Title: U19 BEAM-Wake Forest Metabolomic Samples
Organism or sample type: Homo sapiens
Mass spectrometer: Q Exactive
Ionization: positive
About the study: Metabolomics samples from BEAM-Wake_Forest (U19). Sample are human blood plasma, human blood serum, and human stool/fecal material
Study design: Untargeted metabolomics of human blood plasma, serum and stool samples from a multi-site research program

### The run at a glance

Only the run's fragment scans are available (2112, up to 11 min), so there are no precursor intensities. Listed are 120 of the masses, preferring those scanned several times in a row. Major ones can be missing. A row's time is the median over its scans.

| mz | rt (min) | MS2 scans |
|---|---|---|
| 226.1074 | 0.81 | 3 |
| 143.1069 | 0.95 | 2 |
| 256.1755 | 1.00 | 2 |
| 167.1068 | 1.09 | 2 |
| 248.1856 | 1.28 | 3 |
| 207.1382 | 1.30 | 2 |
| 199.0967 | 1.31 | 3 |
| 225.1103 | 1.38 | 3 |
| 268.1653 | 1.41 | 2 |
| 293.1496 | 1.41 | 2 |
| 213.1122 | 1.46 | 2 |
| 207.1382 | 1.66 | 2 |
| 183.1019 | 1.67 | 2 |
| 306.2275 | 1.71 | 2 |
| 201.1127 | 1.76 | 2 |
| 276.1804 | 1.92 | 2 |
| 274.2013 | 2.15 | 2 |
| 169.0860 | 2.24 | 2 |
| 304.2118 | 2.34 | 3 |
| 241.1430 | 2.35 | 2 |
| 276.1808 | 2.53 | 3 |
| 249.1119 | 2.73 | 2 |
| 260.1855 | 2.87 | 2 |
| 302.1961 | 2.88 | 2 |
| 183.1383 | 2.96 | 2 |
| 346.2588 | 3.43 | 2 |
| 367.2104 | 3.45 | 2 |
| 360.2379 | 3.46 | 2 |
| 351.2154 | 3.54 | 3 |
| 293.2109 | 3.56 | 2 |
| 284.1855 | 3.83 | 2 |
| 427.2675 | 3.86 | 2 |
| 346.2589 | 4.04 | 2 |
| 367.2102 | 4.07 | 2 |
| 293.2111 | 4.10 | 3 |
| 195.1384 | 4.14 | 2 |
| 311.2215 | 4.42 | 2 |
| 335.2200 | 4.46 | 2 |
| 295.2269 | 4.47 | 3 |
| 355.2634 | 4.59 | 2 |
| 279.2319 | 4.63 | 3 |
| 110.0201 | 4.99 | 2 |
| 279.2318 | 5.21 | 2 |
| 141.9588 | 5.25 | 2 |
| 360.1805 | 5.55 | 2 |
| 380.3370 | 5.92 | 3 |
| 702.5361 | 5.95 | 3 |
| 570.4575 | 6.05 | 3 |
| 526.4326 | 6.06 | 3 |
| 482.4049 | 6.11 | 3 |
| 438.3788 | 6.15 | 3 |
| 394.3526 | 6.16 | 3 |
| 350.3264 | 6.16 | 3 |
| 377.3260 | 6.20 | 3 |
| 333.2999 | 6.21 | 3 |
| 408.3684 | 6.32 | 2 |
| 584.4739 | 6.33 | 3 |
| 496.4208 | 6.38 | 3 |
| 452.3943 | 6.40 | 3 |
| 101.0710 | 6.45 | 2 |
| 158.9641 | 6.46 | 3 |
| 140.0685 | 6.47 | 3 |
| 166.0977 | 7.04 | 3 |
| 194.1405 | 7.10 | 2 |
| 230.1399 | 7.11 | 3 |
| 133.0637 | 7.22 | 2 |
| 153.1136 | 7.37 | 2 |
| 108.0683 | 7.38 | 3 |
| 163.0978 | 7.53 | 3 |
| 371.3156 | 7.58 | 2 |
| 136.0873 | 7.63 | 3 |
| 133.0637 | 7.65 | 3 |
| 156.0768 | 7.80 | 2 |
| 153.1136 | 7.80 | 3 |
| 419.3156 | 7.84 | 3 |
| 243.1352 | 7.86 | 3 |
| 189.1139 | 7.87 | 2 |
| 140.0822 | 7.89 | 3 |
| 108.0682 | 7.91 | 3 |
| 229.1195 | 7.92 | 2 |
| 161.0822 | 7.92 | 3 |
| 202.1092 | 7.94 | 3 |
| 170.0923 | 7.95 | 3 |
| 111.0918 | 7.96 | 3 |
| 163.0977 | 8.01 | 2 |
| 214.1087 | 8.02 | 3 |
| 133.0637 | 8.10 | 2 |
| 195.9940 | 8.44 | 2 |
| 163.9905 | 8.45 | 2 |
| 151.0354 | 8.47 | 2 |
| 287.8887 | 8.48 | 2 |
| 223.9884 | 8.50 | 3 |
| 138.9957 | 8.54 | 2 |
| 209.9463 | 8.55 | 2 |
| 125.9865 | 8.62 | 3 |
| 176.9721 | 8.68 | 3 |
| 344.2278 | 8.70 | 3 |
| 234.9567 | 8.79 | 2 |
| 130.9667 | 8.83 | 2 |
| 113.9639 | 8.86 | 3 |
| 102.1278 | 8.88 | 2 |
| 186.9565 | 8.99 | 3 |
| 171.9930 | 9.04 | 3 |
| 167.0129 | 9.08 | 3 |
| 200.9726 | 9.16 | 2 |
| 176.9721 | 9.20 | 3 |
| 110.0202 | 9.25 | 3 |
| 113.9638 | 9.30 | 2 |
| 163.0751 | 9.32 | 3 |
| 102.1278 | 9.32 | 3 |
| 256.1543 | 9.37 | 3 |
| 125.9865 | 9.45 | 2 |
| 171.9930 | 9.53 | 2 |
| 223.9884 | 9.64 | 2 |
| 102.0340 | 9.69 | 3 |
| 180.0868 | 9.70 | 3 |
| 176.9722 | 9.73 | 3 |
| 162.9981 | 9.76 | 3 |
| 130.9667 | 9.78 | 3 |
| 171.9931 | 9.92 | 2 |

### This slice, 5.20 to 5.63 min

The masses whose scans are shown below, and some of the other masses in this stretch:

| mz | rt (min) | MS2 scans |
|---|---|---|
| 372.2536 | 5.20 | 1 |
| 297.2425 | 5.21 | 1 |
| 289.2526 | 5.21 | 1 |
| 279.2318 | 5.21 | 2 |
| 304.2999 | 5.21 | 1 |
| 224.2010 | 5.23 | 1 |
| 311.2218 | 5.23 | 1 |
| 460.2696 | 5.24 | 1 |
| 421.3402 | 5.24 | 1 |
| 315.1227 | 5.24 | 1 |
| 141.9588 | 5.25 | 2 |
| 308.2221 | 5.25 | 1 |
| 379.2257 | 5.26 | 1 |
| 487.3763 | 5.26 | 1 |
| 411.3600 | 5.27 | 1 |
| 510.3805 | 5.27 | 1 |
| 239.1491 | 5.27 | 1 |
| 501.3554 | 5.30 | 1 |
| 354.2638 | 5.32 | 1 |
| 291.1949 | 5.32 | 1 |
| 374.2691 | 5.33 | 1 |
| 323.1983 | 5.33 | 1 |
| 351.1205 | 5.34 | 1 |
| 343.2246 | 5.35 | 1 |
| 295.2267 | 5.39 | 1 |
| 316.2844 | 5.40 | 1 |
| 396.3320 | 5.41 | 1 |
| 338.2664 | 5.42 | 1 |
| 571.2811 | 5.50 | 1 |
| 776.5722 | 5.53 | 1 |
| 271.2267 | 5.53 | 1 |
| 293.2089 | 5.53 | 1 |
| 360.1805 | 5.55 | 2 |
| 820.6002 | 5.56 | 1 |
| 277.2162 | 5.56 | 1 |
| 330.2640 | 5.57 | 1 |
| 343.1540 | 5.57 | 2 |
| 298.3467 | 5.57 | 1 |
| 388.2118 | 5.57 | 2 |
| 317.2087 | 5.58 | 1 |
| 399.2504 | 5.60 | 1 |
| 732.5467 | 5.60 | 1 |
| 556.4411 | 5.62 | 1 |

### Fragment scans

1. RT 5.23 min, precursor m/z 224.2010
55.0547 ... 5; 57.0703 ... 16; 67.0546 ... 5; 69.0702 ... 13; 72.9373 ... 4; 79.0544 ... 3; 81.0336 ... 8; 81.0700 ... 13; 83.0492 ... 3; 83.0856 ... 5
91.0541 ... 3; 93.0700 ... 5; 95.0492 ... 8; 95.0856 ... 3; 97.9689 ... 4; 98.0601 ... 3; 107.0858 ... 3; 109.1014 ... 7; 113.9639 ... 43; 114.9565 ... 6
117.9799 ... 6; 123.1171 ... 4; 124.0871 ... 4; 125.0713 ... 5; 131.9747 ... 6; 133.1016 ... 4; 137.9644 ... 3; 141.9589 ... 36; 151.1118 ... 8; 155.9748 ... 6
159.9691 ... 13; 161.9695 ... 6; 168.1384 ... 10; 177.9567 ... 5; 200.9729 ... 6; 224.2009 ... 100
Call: Ion formula C14H26NO+; adduct and structure open.

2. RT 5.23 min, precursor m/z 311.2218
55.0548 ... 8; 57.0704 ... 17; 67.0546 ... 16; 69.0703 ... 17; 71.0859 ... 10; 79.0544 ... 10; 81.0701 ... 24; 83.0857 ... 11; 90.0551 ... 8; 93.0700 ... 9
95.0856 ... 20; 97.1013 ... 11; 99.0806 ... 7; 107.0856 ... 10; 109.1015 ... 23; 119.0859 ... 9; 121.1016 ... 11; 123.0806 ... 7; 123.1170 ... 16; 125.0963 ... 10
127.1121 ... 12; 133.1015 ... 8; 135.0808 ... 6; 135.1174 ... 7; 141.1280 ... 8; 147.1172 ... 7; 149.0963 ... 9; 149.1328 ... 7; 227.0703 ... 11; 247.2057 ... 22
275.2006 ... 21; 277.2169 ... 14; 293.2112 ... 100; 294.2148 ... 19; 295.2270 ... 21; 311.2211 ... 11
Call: Level 3: related to the [M+H-H2O]+ ion of 8-hydroxy-8-(3-octyloxiran-2-yl)octanoic acid, CCCCCCCCC1OC1C(O)CCCCCCC(=O)O, with +O -H2 (+13.9793 Da). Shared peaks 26, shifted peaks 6. Ion formula C18H31O4+. Treat the relationship as a lead only.
Annotated peaks:
55.0548 = C4H7+
57.0704 = C4H9+
67.0546 = C5H7+
69.0703 = C5H9+
71.0859 = C5H11+
79.0544 = C6H7+
81.0701 = C6H9+
83.0857 = C6H11+
93.0700 = C7H9+
95.0856 = C7H11+
97.1013 = C7H13+
99.0806 = C6H11O+
107.0856 = C8H11+
109.1015 = C8H13+
119.0859 = C9H11+ (C9H20O4 lost)
121.1016 = C9H13+ (C9H18O4 lost)
123.0806 = C8H11O+ (C10H20O3 lost)
123.1170 = C9H15+ (C9H16O4 lost)
125.0963 = C8H13O+ (C10H18O3 lost)
135.0808 = C9H11O+ (C9H20O3 lost)
135.1174 = C10H15+ (C8H16O4 lost)
141.1280 = C9H17O+ (C9H14O3 lost)
147.1172 = C11H15+ (C7H16O4 lost)
149.0963 = C10H13O+ (C8H18O3 lost)
149.1328 = C11H17+ (C7H14O4 lost)
247.2057 = C17H27O+ (CH2O2 + H2O lost)
275.2006 = C18H27O2+ (2 H2O lost)
293.2112 = C18H29O3+ (H2O lost)
311.2211 = precursor

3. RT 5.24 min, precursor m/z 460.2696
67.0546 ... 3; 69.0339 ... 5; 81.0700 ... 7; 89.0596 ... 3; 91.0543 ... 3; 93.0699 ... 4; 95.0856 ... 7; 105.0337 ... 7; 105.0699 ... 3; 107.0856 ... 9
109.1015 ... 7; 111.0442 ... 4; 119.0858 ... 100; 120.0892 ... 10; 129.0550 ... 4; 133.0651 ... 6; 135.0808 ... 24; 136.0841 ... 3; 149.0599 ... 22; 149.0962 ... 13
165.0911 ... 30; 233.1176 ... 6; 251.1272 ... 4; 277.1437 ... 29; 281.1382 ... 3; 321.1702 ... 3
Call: Tentative composition C26H38NO6+.
Annotated peaks:
69.0339 = C4H5O+
81.0700 = C6H9+
93.0699 = C7H9+
95.0856 = C7H11+
105.0337 = C7H5O+
107.0856 = C8H11+
109.1015 = C8H13+
119.0858 = C9H11+
129.0550 = C6H9O3+
133.0651 = C9H9O+
135.0808 = C9H11O+
149.0599 = C9H9O2+
149.0962 = C10H13O+
165.0911 = C10H13O2+
233.1176 = C14H17O3+
251.1272 = C14H19O4+
277.1437 = C16H21O4+ (C10H17NO2 lost)

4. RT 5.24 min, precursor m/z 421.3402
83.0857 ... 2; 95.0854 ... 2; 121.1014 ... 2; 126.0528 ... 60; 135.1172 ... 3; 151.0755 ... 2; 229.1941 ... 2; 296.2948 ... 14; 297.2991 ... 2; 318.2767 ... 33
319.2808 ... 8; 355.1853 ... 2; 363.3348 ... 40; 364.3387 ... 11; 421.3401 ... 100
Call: Tentatively pendecamaine, CCCCCCCCCCCCCCCC(=O)NCCC[N+](C)(C)CC(=O)[O-] or a related isomer (C23H46N2O3, [M+Na]+). Likely class: Carboxylic acids and derivatives.
Annotated peaks:
126.0528 = C4H9NNaO2+
135.1172 = C10H15+
296.2948 = C19H38NO+ (C4H8NNaO2 lost)
318.2767 = C19H37NNaO+ (C4H9NO2 lost)
363.3348 = C21H44N2NaO+ (C2H2O2 lost)
421.3401 = precursor

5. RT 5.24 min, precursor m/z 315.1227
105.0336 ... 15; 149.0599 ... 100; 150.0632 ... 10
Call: [M+H]+ of C18H18O5, probably Diethylene glycol dibenzoate, O=C(OCCOCCOC(=O)c1ccccc1)c1ccccc1.
Annotated peaks:
105.0336 = C7H5O+ benzoyl
149.0599 = C9H9O2+ (C9H10O3 lost)
Ranked candidates for C18H18O5 [M+H]+:
Diethylene glycol dibenzoate, O=C(OCCOCCOC(=O)c1ccccc1)c1ccccc1, p=0.84
none of these, p=0.16

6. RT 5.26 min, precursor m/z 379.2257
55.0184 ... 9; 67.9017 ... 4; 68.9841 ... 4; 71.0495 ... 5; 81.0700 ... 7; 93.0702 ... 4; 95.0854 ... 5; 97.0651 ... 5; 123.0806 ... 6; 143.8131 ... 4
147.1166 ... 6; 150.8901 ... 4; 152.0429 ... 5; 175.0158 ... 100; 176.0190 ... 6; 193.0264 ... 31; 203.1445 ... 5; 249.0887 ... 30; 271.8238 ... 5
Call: Tentative composition C23H32NaO3+. Another ion of the same compound would help confirm this.
Annotated peaks:
55.0184 = C3H3O+
71.0495 = C4H7O+
81.0700 = C6H9+
95.0854 = C7H11+
97.0651 = C6H9O+
123.0806 = C8H11O+
147.1166 = C11H15+
193.0264 = C11H6NaO2+ (C12H26O lost)
249.0887 = C15H14NaO2+ (C8H18O lost)

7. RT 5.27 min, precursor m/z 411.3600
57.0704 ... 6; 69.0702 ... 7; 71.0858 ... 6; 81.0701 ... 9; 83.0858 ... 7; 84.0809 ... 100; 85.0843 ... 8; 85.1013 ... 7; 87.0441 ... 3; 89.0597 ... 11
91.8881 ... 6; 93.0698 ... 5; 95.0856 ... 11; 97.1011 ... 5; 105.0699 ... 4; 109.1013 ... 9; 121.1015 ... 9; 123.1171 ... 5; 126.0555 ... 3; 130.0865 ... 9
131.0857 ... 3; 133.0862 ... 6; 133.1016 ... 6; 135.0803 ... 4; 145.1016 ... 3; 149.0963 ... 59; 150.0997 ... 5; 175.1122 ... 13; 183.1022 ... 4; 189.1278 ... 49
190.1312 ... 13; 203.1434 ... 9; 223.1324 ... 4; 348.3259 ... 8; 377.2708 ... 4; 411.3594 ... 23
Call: Level 3: C24H46N2O3 | [M+H]+ | FA 18:1 amide of lysine or isomer. Double-bond position and branching are not determined. (N-acyl amide).
Annotated peaks:
71.0858 = C5H11+
81.0701 = C6H9+
83.0858 = C6H11+
84.0809 = C5H10N+
85.1013 = C6H13+
93.0698 = C7H9+
95.0856 = C7H11+
97.1011 = C7H13+
105.0699 = C8H9+
109.1013 = C8H13+
121.1015 = C9H13+
123.1171 = C9H15+
130.0865 = C6H12NO2+
133.1016 = C10H13+
135.0803 = C9H11O+
149.0963 = C10H13O+
175.1122 = C12H15O+
189.1278 = C13H17O+
203.1434 = C14H19O+
411.3594 = precursor

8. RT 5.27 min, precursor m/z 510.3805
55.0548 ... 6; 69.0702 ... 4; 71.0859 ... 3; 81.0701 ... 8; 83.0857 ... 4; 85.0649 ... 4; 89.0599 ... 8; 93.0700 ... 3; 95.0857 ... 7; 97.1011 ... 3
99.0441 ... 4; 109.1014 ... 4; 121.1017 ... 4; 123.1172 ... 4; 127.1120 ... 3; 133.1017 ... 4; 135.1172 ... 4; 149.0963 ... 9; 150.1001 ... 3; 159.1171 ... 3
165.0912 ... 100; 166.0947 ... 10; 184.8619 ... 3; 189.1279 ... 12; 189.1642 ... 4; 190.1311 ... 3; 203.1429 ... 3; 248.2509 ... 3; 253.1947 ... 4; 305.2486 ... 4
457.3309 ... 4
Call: Tentative composition C29H52NO6+.
Annotated peaks:
55.0548 = C4H7+
81.0701 = C6H9+
95.0857 = C7H11+
109.1014 = C8H13+
133.1017 = C10H13+
149.0963 = C10H13O+
165.0912 = C10H13O2+
189.1279 = C13H17O+
305.2486 = C20H33O2+

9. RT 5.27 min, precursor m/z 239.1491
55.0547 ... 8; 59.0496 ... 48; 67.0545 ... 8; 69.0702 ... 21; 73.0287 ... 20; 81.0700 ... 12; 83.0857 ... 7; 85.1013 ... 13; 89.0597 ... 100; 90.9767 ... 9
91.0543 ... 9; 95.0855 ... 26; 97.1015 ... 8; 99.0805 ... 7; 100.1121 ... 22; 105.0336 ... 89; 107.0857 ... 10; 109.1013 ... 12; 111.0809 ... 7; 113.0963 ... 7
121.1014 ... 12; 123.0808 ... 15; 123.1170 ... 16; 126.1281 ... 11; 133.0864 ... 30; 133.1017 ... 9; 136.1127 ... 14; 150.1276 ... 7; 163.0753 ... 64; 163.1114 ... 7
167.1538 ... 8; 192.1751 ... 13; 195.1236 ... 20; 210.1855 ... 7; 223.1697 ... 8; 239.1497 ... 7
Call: [M+H]+ of C10H22O6, probably pentaethylene glycol, OCCOCCOCCOCCOCCO. Likely class: Organooxygen compounds. This scan alone may not settle the call.
Annotated peaks:
55.0547 = C4H7+
59.0496 = C3H7O+ (C7H16O5 lost)
67.0545 = C5H7+
69.0702 = C5H9+
73.0287 = C3H5O2+
81.0700 = C6H9+
83.0857 = C6H11+
85.1013 = C6H13+ (C4H10O6 lost)
89.0597 = C4H9O2+ (C6H14O4 lost)
91.0543 = C7H7+
95.0855 = C7H11+
97.1015 = C7H13+
99.0805 = C6H11O+
105.0336 = C7H5O+
107.0857 = C8H11+
109.1013 = C8H13+
111.0809 = C7H11O+
113.0963 = C7H13O+
121.1014 = C9H13+
123.0808 = C8H11O+
123.1170 = C9H15+
133.0864 = C6H13O3+ (C4H10O3 lost)
195.1236 = C8H19O5+ (C2H4O lost)
239.1497 = precursor
Ranked candidates for C10H22O6 [M+H]+:
pentaethylene glycol, OCCOCCOCCOCCOCCO, p=0.79
none of these, p=0.21

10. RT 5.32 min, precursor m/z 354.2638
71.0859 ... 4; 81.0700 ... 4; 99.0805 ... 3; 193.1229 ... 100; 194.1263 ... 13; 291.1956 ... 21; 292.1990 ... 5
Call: C20H36NO4+; most likely C20H32O4 as [M+NH4]+. No structure assigned.
Annotated peaks:
71.0859 = C5H11+
81.0700 = C6H9+
193.1229 = C12H17O2+ (C8H19NO2 lost)
291.1956 = C18H27O3+

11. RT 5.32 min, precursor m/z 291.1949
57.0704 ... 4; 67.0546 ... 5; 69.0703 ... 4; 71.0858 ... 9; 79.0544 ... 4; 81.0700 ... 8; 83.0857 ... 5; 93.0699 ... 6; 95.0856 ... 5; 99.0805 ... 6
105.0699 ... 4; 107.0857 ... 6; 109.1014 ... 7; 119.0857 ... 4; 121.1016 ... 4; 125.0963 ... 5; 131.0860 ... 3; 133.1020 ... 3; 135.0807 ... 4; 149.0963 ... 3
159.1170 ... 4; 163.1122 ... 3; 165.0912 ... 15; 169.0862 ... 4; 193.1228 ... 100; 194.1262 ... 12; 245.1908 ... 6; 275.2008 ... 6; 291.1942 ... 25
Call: Ion formula C18H27O3+; adduct and structure open.
Annotated peaks:
67.0546 = C5H7+
71.0858 = C5H11+
79.0544 = C6H7+
81.0700 = C6H9+
83.0857 = C6H11+
93.0699 = C7H9+ (C11H18O3 lost)
95.0856 = C7H11+ (C11H16O3 lost)
99.0805 = C6H11O+ (C12H16O2 lost)
107.0857 = C8H11+ (C10H16O3 lost)
109.1014 = C8H13+ (C10H14O3 lost)
125.0963 = C8H13O+ (C10H14O2 lost)
165.0912 = C10H13O2+ (C8H14O lost)
193.1228 = C12H17O2+ (C6H10O lost)
245.1908 = C17H25O+ (CH2O2 lost)
291.1942 = precursor

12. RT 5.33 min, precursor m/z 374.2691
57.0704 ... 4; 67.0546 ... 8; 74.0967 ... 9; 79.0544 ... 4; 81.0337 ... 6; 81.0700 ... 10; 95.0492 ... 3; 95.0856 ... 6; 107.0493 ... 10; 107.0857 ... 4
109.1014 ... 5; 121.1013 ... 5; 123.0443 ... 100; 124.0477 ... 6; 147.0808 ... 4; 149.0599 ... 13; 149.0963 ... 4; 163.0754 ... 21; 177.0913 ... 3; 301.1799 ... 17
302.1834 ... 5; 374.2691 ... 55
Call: Ion formula C23H36NO3+; adduct and structure open. Likely class: Phenols.
Annotated peaks:
57.0704 = C4H9+
67.0546 = C5H7+
74.0967 = C4H12N+
81.0337 = C5H5O+
81.0700 = C6H9+
95.0856 = C7H11+
107.0493 = C7H7O+
107.0857 = C8H11+
109.1014 = C8H13+
121.1013 = C9H13+
123.0443 = C7H7O2+
149.0599 = C9H9O2+
163.0754 = C10H11O2+
301.1799 = C19H25O3+ (C4H11N lost)
374.2691 = precursor

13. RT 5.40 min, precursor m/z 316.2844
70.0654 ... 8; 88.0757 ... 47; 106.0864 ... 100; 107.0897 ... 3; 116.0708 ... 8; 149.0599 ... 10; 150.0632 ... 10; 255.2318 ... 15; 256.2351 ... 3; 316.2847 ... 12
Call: Likely N,N-bis(2-hydroxyethyl)tetradecanamide, CCCCCCCCCCCCCC(=O)N(CCO)CCO or a close isomer (C18H37NO3, [M+H]+). Likely class: Fatty Acyls.
Annotated peaks:
70.0654 = C4H8N+
88.0757 = C4H10NO+
106.0864 = C4H12NO2+
116.0708 = C5H10NO2+
255.2318 = C16H31O2+ (C2H7NO lost)
316.2847 = precursor

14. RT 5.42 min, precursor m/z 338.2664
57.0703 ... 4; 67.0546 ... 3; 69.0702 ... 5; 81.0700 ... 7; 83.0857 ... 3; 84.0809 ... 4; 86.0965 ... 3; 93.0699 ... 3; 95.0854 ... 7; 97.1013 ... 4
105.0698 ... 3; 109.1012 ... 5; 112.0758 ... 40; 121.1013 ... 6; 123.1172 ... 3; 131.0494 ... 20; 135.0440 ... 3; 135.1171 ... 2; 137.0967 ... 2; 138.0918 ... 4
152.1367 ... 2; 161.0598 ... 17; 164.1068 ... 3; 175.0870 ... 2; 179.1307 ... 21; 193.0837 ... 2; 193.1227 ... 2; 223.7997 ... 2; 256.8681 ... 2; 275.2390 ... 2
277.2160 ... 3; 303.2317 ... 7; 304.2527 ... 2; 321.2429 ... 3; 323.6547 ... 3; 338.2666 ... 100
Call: Elutes with scan 13, and together they fit one molecule, C18H37NO3, as [M+H]+ there and [M+Na]+ here. So this ion is probably C18H37NNaO3+.
Annotated peaks:
57.0703 = C4H9+
67.0546 = C5H7+
69.0702 = C5H9+
81.0700 = C6H9+
83.0857 = C6H11+
84.0809 = C5H10N+
86.0965 = C5H12N+
93.0699 = C7H9+
95.0854 = C7H11+
97.1013 = C7H13+
105.0698 = C8H9+
109.1012 = C8H13+
112.0758 = C6H10NO+
121.1013 = C9H13+
123.1172 = C9H15+
135.1171 = C10H15+
137.0967 = C9H13O+
138.0918 = C8H12NO+
338.2666 = precursor

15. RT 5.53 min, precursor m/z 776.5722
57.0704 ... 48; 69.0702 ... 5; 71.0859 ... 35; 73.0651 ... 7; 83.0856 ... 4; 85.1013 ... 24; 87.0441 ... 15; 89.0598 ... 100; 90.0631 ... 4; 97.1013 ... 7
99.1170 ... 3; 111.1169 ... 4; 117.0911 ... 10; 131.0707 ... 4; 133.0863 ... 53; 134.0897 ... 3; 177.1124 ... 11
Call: C38H82NO14+; most likely C38H78O14 as [M+NH4]+. No structure assigned. Likely class: Organooxygen compounds.
Annotated peaks:
57.0704 = C4H9+
69.0702 = C5H9+
71.0859 = C5H11+
73.0651 = C4H9O+
83.0856 = C6H11+
85.1013 = C6H13+
87.0441 = C4H7O2+
89.0598 = C4H9O2+
97.1013 = C7H13+
111.1169 = C8H15+
117.0911 = C6H13O2+
131.0707 = C6H11O3+
133.0863 = C6H13O3+
177.1124 = C8H17O4+
Ranked candidates for C38H78O14 [M+NH4]+:
CCCCCCCCCCCCOCCOCCOCCOCCOCCOCCOCCOCCOCCOCCOCCOCCOCCO, p=0.47
none of these, p=0.53

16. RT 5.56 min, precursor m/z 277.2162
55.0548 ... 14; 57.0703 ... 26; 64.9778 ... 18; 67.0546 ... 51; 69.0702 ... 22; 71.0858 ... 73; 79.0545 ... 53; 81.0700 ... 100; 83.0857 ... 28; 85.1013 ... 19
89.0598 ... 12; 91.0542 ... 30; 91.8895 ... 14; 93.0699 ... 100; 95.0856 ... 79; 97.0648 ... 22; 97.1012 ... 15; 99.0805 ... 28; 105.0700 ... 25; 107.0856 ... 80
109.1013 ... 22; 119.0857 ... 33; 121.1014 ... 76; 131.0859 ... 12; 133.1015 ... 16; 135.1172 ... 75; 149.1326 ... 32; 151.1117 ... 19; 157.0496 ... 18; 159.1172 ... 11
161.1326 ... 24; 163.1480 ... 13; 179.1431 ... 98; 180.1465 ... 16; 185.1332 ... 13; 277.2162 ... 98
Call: Ion formula C18H29O2+; adduct and structure open.
Annotated peaks:
55.0548 = C4H7+
57.0703 = C4H9+
67.0546 = C5H7+
69.0702 = C5H9+
71.0858 = C5H11+
79.0545 = C6H7+ (C12H22O2 lost)
81.0700 = C6H9+ (C12H20O2 lost)
83.0857 = C6H11+ (C12H18O2 lost)
85.1013 = C6H13+ (C12H16O2 lost)
91.0542 = C7H7+ (C11H22O2 lost)
93.0699 = C7H9+ (C11H20O2 lost)
95.0856 = C7H11+ (C11H18O2 lost)
97.0648 = C6H9O+ (C12H20O lost)
97.1012 = C7H13+ (C11H16O2 lost)
99.0805 = C6H11O+ (C12H18O lost)
105.0700 = C8H9+ (C10H20O2 lost)
107.0856 = C8H11+ (C10H18O2 lost)
109.1013 = C8H13+ (C10H16O2 lost)
119.0857 = C9H11+ (C9H18O2 lost)
121.1014 = C9H13+ (C9H16O2 lost)
131.0859 = C10H11+ (C8H18O2 lost)
133.1015 = C10H13+ (C8H16O2 lost)
135.1172 = C10H15+ (C8H14O2 lost)
149.1326 = C11H17+ (C7H12O2 lost)
151.1117 = C10H15O+ (C8H14O lost)
159.1172 = C12H15+ (C6H14O2 lost)
161.1326 = C12H17+ (C6H12O2 lost)
163.1480 = C12H19+ (C6H10O2 lost)
179.1431 = C12H19O+ (C6H10O lost)
277.2162 = precursor

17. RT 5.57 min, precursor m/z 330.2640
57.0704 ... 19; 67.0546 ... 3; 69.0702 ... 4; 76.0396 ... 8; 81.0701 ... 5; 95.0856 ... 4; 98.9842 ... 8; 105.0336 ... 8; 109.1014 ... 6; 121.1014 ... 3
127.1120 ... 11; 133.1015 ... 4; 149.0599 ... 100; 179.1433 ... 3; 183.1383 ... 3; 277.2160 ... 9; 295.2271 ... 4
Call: Ion formula C18H36NO4+; adduct and structure open.
Annotated peaks:
57.0704 = C4H9+
76.0396 = C2H6NO2+
81.0701 = C6H9+
105.0336 = C7H5O+
109.1014 = C8H13+
127.1120 = C8H15O+
133.1015 = C10H13+
149.0599 = C9H9O2+
277.2160 = C18H29O2+ (2 H2O + NH3 lost)
295.2271 = C18H31O3+ (H2O + NH3 lost)

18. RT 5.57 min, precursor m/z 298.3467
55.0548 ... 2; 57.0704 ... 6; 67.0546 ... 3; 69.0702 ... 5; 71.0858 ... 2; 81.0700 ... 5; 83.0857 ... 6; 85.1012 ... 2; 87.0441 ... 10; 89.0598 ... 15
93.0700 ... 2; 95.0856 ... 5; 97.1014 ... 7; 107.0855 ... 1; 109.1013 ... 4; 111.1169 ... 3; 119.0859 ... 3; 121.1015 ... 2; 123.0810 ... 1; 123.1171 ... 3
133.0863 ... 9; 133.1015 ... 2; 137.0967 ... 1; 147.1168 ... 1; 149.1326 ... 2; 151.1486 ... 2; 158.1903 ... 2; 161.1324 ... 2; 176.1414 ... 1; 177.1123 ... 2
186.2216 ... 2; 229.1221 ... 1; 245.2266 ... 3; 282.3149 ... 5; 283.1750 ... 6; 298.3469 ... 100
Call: Tentative composition C20H44N+. This scan alone may not settle the call.

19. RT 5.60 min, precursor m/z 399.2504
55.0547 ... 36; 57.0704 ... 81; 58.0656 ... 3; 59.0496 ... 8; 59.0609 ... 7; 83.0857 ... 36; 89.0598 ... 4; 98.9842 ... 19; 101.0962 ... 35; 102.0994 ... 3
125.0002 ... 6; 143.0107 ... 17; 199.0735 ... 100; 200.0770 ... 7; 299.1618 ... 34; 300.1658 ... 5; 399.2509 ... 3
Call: [M+H]+ of C18H39O7P: Tri(butoxyethyl)phosphate, CCCCOCCOP(=O)(OCCOCCCC)OCCOCCCC. Likely class: Organic phosphoric acids and derivatives.
Annotated peaks:
55.0547 = C4H7+
57.0704 = C4H9+
59.0496 = C3H7O+
83.0857 = C6H11+
89.0598 = C4H9O2+
98.9842 = H4O4P+
101.0962 = C6H13O+
125.0002 = C2H6O4P+
143.0107 = C2H8O5P+
199.0735 = C6H16O5P+
299.1618 = C12H28O6P+ (C6H12O lost)
399.2509 = precursor
Ranked candidates for C18H39O7P [M+H]+:
Tri(butoxyethyl)phosphate, CCCCOCCOP(=O)(OCCOCCCC)OCCOCCCC, p=0.97
none of these, p=0.03

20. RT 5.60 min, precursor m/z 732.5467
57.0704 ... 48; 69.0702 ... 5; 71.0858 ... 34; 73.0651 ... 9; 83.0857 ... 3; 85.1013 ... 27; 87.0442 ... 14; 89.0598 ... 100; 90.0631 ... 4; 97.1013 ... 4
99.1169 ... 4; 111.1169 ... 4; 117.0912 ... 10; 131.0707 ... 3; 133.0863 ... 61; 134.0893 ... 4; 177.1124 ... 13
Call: C36H78NO13+; most likely C36H74O13 as [M+NH4]+. No structure assigned. Likely class: Organooxygen compounds.
Annotated peaks:
57.0704 = C4H9+
69.0702 = C5H9+
71.0858 = C5H11+
73.0651 = C4H9O+
85.1013 = C6H13+
87.0442 = C4H7O2+
89.0598 = C4H9O2+
111.1169 = C8H15+
117.0912 = C6H13O2+
133.0863 = C6H13O3+
177.1124 = C8H17O4+
Ranked candidates for C36H74O13 [M+NH4]+:
CCCCCCCCCCCCOCCOCCOCCOCCOCCOCCOCCOCCOCCOCCOCCOCCO, p=0.46
none of these, p=0.54

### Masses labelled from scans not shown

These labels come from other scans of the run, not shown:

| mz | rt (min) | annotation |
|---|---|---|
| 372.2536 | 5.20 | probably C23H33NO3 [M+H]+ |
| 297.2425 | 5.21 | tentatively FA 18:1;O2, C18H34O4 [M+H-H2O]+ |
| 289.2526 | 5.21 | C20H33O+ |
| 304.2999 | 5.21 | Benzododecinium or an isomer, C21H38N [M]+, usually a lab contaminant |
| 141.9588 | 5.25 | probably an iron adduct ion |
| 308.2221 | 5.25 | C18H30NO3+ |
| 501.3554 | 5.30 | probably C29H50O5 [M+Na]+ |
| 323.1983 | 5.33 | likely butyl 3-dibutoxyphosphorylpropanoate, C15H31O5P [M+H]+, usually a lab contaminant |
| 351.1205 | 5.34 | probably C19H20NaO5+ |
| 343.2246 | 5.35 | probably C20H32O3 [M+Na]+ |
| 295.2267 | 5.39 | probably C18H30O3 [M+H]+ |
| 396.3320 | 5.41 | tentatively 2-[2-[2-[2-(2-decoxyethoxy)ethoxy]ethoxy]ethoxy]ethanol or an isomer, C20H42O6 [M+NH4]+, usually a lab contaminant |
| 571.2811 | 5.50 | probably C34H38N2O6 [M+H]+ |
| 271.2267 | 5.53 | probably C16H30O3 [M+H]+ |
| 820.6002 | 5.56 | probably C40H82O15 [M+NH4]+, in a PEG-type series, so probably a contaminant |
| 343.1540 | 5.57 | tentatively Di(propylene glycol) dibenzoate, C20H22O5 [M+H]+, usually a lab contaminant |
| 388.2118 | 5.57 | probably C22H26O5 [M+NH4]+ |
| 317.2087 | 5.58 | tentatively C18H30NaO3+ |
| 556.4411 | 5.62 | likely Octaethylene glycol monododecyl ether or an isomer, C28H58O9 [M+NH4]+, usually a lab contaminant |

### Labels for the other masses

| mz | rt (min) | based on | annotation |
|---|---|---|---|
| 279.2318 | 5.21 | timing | probably [M+H-2H2O]+ of the molecule that gives 297.2425 (tentatively FA 18:1;O2) |
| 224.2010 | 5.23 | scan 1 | probably C14H26NO+ |
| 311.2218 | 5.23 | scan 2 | C18H31O4+ |
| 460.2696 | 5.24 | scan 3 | tentatively C26H38NO6+ |
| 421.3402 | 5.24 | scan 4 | tentatively pendecamaine or an isomer, C23H46N2O3 [M+Na]+, usually a lab contaminant |
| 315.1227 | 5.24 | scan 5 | likely Diethylene glycol dibenzoate, C18H18O5 [M+H]+, usually a lab contaminant |
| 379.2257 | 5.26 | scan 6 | tentatively C23H32NaO3+ |
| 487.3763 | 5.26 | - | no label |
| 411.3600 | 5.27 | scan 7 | tentatively FA 18:1 amide of lysine or an isomer, C24H46N2O3 [M+H]+ |
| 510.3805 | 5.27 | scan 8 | tentatively C29H52NO6+ |
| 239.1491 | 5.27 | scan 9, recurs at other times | likely pentaethylene glycol, C10H22O6 [M+H]+, usually a lab contaminant (perhaps background, or a peak's tail) |
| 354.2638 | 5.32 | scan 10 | probably C20H32O4 [M+NH4]+ |
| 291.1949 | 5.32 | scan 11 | C18H27O3+ |
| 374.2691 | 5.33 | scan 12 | C23H36NO3+ |
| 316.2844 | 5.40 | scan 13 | likely N,N-bis(2-hydroxyethyl)tetradecanamide or an isomer, C18H37NO3 [M+H]+, usually a lab contaminant |
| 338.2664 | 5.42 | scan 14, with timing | probably [M+Na]+ of the molecule that gives 316.2844 (likely N,N-bis(2-hydroxyethyl)tetradecanamide or an isomer), usually a lab contaminant |
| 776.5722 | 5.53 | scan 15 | probably C38H78O14 [M+NH4]+, in a PEG-type series, so probably a contaminant |
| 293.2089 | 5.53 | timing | probably [M+Na]+ of the molecule that gives 271.2267 (C16H30O3) |
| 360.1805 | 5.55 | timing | probably [M+NH4]+ of the molecule that gives 343.1540 (tentatively Di(propylene glycol) dibenzoate), usually a lab contaminant |
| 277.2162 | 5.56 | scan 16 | C18H29O2+ |
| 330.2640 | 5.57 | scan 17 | C18H36NO4+ |
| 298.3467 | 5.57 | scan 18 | tentatively C20H44N+ |
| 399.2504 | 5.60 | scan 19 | Tri(butoxyethyl)phosphate, C18H39O7P [M+H]+, usually a lab contaminant |
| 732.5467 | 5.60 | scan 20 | probably C36H74O13 [M+NH4]+, in a PEG-type series, so probably a contaminant |

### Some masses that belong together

- At 5.21 min, 2 masses probably come from one molecule, tentatively FA 18:1;O2 (C18H34O4): 297.2425 [M+H-H2O]+ and 279.2318 [M+H-2H2O]+.
- At 5.40 min, 2 masses probably come from one molecule, likely N,N-bis(2-hydroxyethyl)tetradecanamide or an isomer (C18H37NO3), usually a lab contaminant: 316.2844 [M+H]+ and 338.2664 [M+Na]+.
- At 5.53 min, 2 masses probably come from one molecule, C16H30O3: 271.2267 [M+H]+ and 293.2089 [M+Na]+.
- At 5.57 min, 2 masses probably come from one molecule, tentatively Di(propylene glycol) dibenzoate (C20H22O5), usually a lab contaminant: 343.1540 [M+H]+ and 360.1805 [M+NH4]+.